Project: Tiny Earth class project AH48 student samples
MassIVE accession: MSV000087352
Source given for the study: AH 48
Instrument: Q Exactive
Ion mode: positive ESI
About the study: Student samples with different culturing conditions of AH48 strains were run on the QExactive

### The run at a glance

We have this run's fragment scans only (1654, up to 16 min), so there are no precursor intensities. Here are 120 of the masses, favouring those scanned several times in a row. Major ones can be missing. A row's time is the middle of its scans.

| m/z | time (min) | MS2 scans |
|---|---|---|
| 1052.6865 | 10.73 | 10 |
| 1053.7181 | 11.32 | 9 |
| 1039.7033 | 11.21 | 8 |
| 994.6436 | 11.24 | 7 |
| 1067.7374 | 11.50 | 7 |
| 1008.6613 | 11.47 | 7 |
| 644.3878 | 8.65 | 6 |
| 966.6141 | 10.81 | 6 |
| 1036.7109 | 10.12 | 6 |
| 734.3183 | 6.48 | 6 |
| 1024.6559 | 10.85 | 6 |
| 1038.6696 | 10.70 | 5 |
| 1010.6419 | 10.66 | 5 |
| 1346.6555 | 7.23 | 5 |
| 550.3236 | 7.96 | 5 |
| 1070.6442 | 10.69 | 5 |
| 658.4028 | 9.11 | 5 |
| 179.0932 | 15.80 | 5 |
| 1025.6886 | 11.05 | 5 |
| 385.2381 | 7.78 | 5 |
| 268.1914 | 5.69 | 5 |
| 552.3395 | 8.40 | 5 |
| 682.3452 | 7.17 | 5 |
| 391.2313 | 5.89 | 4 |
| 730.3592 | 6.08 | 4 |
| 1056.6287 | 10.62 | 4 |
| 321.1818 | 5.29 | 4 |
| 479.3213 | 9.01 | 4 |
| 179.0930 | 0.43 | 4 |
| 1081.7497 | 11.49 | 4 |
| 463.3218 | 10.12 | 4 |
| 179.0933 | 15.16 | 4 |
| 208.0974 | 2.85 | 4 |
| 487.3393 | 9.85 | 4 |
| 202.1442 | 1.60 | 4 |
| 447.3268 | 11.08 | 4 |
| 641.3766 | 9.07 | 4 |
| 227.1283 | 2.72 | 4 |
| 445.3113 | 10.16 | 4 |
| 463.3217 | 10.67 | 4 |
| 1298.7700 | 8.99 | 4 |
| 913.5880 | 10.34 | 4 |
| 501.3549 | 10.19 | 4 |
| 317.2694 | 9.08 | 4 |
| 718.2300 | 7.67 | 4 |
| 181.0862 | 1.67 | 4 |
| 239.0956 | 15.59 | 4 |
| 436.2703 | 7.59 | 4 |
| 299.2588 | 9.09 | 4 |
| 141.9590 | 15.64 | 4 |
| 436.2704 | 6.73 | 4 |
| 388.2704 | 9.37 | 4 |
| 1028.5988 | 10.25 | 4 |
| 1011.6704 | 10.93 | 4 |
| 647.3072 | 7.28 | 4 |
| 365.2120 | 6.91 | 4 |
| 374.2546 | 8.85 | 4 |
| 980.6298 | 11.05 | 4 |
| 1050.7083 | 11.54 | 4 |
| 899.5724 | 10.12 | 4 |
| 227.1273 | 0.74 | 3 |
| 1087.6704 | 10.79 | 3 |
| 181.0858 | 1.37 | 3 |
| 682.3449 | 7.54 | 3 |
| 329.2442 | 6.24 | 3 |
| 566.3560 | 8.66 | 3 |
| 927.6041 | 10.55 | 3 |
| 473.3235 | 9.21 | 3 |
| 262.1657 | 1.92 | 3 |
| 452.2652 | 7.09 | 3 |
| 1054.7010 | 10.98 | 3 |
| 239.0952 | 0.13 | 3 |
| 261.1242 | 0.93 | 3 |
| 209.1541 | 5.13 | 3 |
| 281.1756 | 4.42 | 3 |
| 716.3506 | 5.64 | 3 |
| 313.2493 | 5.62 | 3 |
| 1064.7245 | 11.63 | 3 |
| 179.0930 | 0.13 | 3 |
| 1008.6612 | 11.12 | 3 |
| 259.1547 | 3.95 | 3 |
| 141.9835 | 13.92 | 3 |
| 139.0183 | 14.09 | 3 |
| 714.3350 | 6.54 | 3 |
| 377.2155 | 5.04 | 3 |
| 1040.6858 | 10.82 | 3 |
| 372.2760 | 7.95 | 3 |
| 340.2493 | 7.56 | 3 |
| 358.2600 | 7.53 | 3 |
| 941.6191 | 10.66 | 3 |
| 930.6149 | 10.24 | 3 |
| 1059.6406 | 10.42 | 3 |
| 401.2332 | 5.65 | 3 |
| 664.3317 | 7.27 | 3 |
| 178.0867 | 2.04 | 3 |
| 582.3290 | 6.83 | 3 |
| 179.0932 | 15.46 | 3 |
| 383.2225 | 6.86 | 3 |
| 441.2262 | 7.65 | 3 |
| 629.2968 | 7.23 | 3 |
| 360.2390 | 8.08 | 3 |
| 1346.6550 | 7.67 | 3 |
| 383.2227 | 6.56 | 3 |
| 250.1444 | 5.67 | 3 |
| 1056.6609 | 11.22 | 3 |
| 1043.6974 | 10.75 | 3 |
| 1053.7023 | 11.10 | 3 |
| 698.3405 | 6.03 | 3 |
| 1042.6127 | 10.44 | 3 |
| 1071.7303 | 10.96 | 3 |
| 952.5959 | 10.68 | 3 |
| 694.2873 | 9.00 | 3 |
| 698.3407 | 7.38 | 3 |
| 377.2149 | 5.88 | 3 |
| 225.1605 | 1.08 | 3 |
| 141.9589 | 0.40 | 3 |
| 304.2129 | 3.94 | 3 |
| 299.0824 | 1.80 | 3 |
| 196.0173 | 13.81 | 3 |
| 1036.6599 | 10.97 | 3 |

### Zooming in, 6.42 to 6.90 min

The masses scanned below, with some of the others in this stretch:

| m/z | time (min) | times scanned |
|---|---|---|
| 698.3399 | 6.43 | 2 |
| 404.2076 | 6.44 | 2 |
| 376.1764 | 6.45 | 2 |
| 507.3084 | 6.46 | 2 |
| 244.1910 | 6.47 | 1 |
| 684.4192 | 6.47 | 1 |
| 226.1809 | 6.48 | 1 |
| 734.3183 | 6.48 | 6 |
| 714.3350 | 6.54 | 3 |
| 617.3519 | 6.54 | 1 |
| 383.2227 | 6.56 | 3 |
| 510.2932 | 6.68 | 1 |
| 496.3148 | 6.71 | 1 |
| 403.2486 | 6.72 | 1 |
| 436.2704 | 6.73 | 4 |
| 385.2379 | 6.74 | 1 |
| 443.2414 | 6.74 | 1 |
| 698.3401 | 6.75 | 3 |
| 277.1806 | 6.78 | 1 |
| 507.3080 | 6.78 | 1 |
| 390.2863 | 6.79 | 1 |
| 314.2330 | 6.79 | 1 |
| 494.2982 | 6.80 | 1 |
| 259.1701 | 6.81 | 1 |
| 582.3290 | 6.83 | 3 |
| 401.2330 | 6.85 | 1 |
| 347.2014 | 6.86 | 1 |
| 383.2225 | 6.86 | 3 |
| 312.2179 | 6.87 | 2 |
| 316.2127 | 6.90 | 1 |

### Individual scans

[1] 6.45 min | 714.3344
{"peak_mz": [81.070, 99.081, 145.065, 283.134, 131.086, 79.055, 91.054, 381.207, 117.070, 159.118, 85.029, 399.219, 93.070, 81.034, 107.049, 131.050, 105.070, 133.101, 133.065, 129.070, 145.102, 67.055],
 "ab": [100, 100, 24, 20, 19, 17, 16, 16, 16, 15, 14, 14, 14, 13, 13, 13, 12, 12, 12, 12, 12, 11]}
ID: Assigned ions: 99.081 C6H11O+, 81.070 C6H9+. C34H52NO15+; most likely C34H48O15 as [M+NH4]+. No structure assigned. (p = 0.81)

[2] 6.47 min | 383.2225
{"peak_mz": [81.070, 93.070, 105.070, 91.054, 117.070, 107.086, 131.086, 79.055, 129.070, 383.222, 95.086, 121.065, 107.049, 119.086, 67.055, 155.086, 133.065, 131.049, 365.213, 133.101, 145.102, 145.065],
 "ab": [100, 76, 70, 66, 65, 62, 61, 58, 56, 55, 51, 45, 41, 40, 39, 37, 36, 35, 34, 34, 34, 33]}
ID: Assigned ions: 105.070 C8H9+, 93.070 C7H9+, 81.070 C6H9+. Ion formula C24H31O4+; adduct and structure open. Possibly formed in the source. (p = 1.00)

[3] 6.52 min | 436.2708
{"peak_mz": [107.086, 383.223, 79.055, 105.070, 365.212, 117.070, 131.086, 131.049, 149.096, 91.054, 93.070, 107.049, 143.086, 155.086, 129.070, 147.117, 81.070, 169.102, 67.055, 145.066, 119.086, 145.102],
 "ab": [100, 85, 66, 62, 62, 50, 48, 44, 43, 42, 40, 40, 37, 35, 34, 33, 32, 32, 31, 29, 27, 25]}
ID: Peaks explained: 383.223 C24H31O4+, 107.086 C8H11+, 79.055 C6H7+. C24H38NO6+; most likely C24H34O6 as [M+NH4]+. No structure assigned. (p = 0.97).
Candidates for C24H34O6 [M+NH4]+, with the chance of each: Bamemacrolactin E, CC1CCCC=CC=CC(O)CC(O)C(O)C=CC=CC(O)CC=CC=CC(=O)O1, p=20%; Macrolactin X, CC1CCCC(O)C=CC2OC2CC(O)CC=CC=CC(O)CC=CC=CC(=O)O1, p=4%; something else, p=76%

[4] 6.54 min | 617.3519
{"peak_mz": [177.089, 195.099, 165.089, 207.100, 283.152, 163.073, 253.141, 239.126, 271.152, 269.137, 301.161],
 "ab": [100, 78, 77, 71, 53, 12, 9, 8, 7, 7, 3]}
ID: Fragments: 207.100 C8H11N6O+, 195.099 C7H11N6O+, 177.089 C7H9N6+, 165.089 C6H9N6+. Tentative composition C23H45N12O8+. (p = 0.60).
Candidates for C23H44N12O8 [M+H]+, with the chance of each: COCN(COC)c1nc(NCNc2nc(N(COC)COC)nc(N(COC)COC)n2)nc(N(COC)COC)n1, p=21%; something else, p=79%

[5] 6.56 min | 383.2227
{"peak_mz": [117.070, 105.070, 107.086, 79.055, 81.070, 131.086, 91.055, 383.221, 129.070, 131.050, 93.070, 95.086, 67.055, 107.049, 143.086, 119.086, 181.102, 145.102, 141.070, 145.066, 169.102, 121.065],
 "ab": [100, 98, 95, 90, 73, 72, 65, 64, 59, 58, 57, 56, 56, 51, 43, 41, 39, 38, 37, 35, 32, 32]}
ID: Fragment formulas: 117.070 C9H9+, 107.086 C8H11+, 105.070 C8H9+. Ion formula C24H31O4+; adduct and structure open. Possibly formed in the source. (p = 1.00)

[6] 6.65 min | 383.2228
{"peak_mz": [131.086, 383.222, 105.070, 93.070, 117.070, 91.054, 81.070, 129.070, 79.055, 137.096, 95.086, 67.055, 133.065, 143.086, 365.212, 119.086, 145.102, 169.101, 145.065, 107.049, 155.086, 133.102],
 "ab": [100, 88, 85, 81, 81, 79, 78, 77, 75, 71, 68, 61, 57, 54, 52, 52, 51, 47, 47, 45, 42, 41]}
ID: Assigned product ions: 131.086 C10H11+, 117.070 C9H9+, 105.070 C8H9+, 93.070 C7H9+. Ion formula C24H31O4+; adduct and structure open. Possibly formed in the source. (p = 1.00)

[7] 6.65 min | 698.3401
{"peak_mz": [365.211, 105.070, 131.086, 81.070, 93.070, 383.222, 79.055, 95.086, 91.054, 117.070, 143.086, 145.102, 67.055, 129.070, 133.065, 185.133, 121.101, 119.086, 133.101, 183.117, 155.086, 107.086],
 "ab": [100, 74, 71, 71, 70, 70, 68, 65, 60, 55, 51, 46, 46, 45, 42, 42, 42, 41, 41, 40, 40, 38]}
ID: Peaks explained: 365.211 C24H29O3+, 131.086 C10H11+, 105.070 C8H9+, 81.070 C6H9+. C34H52NO14+; most likely C34H48O14 as [M+NH4]+. No structure assigned. (p = 0.94)

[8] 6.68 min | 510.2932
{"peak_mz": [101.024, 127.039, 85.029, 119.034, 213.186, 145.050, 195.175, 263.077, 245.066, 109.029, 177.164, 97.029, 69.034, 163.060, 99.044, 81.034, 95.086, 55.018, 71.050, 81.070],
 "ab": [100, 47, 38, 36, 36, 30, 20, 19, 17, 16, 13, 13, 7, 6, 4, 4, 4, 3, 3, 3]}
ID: Peaks explained: 127.039 C6H7O3+, 119.034 C4H7O4+, 101.024 C4H5O3+, 85.029 C4H5O2+. C23H44NO11+; most likely C23H40O11 as [M+NH4]+. No structure assigned. (p = 0.98)

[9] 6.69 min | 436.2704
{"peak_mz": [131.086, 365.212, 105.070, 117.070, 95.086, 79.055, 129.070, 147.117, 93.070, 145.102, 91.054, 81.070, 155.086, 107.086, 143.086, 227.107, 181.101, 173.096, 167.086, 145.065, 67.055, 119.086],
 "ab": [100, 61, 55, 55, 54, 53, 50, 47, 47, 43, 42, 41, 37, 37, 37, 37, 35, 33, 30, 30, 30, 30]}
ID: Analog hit: a known compound | CC1CCC23COC(=O)C2=CC(O)CC3C1(C)CCC1=CC(=O)OC1O | [M+NH4]+ | delta +56.0626 | +C4H8. That gives C24H34O6 ([M+NH4]+). Treat the relationship as a lead only.

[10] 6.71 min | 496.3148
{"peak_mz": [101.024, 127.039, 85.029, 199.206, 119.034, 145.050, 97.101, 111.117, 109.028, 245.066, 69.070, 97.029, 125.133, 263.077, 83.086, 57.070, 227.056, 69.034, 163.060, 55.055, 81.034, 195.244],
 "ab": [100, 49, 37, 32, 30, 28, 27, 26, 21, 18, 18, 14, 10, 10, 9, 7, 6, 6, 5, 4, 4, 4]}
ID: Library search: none. No confident formula. Low-mass fragments fit 145.050 C6H9O4+, 127.039 C6H7O3+, 119.034 C4H7O4+, 101.024 C4H5O3+, 85.029 C4H5O2+.

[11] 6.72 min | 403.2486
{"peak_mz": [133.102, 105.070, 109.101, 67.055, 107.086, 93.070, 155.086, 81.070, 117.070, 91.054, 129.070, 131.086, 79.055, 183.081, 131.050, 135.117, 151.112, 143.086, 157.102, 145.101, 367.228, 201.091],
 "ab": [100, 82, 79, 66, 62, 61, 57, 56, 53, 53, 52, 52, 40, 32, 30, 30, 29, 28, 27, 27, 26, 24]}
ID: Assigned product ions: 133.102 C10H13+, 109.101 C8H13+, 105.070 C8H9+, 67.055 C5H7+. Tentatively macrolactin F, CC1CCCC=CCCC(=O)CC(O)CC=CC=CC(O)CC=CC=CC(=O)O1 (C24H34O5, [M+H]+). (p = 0.54).
Candidates for C24H34O5 [M+H]+, with the chance of each: macrolactin F, CC1CCCC=CCCC(=O)CC(O)CC=CC=CC(O)CC=CC=CC(=O)O1, p=54%; CC1CCCC=CCCC(=O)CC(O)CC=CC(O)C=CCC=CC=CC(=O)O1 (in silico), p=3%; something else, p=43%

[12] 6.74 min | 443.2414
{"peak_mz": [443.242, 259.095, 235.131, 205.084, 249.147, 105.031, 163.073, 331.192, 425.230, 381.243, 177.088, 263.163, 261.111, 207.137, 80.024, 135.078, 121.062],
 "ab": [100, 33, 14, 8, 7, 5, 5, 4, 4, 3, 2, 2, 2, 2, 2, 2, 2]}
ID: Fragment formulas: 259.095 C13H16NaO4+, 235.131 C12H20NaO3+. A weak lead: FA 24:6;O4, C24H36O6, [M+Na]+. (p = 0.60)

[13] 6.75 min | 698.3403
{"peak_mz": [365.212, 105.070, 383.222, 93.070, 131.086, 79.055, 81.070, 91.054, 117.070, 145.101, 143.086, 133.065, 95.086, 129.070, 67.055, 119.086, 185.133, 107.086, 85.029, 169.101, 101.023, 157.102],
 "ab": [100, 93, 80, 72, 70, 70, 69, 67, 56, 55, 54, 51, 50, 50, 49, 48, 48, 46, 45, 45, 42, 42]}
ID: Assigned product ions: 383.222 C24H31O4+, 365.212 C24H29O3+, 131.086 C10H11+, 105.070 C8H9+, 93.070 C7H9+, 79.055 C6H7+. C34H52NO14+; most likely C34H48O14 as [M+NH4]+. No structure assigned. (p = 0.94)

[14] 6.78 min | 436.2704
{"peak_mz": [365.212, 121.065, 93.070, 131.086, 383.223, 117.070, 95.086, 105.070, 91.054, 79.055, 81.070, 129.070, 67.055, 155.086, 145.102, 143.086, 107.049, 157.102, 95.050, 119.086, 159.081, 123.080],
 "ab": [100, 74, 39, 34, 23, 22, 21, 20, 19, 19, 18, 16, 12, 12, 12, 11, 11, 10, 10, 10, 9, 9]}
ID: Fragment formulas: 365.212 C24H29O3+, 121.065 C8H9O+, 93.070 C7H9+. C24H38NO6+; most likely C24H34O6 as [M+NH4]+. No structure assigned. (p = 0.93)

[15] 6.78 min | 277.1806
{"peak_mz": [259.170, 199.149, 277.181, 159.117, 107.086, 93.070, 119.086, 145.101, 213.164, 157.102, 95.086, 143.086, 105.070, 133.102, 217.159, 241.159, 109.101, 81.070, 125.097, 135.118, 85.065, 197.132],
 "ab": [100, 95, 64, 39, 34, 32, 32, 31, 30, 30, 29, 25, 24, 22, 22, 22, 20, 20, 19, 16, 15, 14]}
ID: Fragments: 259.170 C17H23O2+, 199.149 C15H19+, 159.117 C12H15+. Ion formula C17H25O3+; adduct and structure open. (p = 1.00)

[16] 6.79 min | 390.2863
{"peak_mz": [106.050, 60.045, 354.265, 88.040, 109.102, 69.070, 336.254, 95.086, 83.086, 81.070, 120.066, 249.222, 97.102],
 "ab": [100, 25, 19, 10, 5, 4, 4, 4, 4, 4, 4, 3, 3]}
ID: Assigned ions: 354.265 C20H36NO4+, 106.050 C3H8NO3+, 60.045 C2H6NO+. Level 3: related to the [M+H]+ ion of 3-hydroxyhexadecanoyl serine, CCCCCCCCCCCCCC(O)CC(=O)NC(CO)C(=O)O, with +CH2O (+30.0106 Da). That gives C20H39NO6 ([M+H]+). The link is tentative.

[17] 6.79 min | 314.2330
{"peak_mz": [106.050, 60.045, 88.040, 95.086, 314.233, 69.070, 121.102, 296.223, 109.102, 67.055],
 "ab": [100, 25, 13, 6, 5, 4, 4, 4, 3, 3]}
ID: Assigned product ions: 106.050 C3H8NO3+, 60.045 C2H6NO+. Ion formula C17H32NO4+; adduct and structure open. (p = 0.99) Class: Carboxylic acids and derivatives.

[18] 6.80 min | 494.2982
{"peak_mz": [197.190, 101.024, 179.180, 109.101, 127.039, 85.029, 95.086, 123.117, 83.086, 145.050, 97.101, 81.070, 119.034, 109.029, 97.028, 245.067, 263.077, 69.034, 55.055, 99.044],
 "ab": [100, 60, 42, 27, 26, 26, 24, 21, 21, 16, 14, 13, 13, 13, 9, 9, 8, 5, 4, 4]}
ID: Assigned ions: 197.190 C13H25O+, 179.180 C13H23+, 127.039 C6H7O3+, 109.101 C8H13+, 101.024 C4H5O3+, 85.029 C4H5O2+. Tentative composition C23H44NO10+. (p = 0.64)

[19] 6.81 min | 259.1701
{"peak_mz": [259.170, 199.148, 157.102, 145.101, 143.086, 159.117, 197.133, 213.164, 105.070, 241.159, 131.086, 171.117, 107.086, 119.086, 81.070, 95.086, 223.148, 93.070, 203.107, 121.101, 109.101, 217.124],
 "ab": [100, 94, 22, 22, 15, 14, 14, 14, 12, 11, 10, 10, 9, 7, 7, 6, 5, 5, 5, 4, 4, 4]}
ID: Assigned product ions: 199.148 C15H19+, 157.102 C12H13+, 145.101 C11H13+, 143.086 C11H11+. Ion formula C17H23O2+; adduct and structure open. (p = 1.00)

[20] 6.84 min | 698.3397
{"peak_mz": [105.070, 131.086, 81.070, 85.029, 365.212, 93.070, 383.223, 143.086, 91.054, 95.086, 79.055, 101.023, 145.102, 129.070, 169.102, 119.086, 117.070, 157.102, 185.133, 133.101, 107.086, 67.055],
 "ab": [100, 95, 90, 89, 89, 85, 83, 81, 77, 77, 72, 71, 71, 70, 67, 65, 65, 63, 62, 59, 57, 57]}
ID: Assigned ions: 131.086 C10H11+, 105.070 C8H9+, 85.029 C4H5O2+, 81.070 C6H9+. C34H52NO14+; most likely C34H48O14 as [M+NH4]+. No structure assigned. (p = 0.97)

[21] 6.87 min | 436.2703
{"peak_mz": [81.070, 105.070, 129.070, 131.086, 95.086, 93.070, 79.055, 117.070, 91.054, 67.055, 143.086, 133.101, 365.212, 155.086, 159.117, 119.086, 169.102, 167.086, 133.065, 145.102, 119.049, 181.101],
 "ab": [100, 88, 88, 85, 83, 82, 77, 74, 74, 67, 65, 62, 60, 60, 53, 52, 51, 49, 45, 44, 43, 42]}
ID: Fragment formulas: 131.086 C10H11+, 129.070 C10H9+, 105.070 C8H9+, 81.070 C6H9+. C24H38NO6+; most likely C24H34O6 as [M+NH4]+. No structure assigned. (p = 0.95).
Candidates for C24H34O6 [M+NH4]+, with the chance of each: Bamemacrolactin E, CC1CCCC=CC=CC(O)CC(O)C(O)C=CC=CC(O)CC=CC=CC(=O)O1, p=19%; Macrolactin X, CC1CCCC(O)C=CC2OC2CC(O)CC=CC=CC(O)CC=CC=CC(=O)O1, p=4%; something else, p=77%

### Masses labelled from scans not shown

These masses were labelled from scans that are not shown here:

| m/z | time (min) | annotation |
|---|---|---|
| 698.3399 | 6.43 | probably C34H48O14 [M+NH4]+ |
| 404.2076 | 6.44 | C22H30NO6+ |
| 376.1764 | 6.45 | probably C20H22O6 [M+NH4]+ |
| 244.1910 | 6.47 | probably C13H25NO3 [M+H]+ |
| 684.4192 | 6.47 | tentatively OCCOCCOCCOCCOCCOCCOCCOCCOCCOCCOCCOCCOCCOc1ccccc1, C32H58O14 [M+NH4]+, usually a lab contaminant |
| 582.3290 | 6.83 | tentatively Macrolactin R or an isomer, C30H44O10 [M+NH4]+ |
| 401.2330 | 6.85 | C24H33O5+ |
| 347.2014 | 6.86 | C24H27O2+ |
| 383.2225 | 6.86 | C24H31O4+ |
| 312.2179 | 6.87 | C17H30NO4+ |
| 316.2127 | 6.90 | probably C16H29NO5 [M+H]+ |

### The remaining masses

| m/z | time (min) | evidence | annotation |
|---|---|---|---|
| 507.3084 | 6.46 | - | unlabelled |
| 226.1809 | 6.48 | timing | probably [M+H-H2O]+ of the molecule that gives 244.1910 (C13H25NO3) |
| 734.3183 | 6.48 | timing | probably [2M+NH4]+ of the molecule that gives 376.1764 (C20H22O6) |
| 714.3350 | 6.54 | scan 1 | probably C34H48O15 [M+NH4]+ |
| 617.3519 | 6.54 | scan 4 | tentatively C23H45N12O8+ |
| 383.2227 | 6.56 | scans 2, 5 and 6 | C24H31O4+ |
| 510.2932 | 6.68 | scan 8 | probably C23H40O11 [M+NH4]+ |
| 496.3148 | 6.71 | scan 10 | unlabelled |
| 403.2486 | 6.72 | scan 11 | tentatively macrolactin F, C24H34O5 [M+H]+ |
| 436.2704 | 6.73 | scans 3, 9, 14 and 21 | probably C24H34O6 [M+NH4]+ |
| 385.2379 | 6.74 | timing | probably [M+H-H2O]+ of the molecule that gives 403.2486 (tentatively macrolactin F) |
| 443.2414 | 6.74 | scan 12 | tentatively FA 24:6;O4, C24H36O6 [M+Na]+ |
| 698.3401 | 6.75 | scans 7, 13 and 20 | probably C34H48O14 [M+NH4]+ |
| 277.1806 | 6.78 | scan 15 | C17H25O3+ |
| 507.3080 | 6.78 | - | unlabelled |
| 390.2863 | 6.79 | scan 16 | probably C20H39NO6 [M+H]+ |
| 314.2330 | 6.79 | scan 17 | C17H32NO4+ |
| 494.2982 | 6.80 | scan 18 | tentatively C23H44NO10+ |
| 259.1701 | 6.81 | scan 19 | C17H23O2+ |

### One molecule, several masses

- At 6.45 min, 2 masses probably come from one molecule, C20H22O6: 376.1764 [M+NH4]+ and 734.3183 [2M+NH4]+.
- At 6.47 min, 2 masses probably come from one molecule, C13H25NO3: 244.1910 [M+H]+ and 226.1809 [M+H-H2O]+.
- At 6.72 min, 2 masses probably come from one molecule, tentatively macrolactin F (C24H34O5): 403.2486 [M+H]+ and 385.2379 [M+H-H2O]+.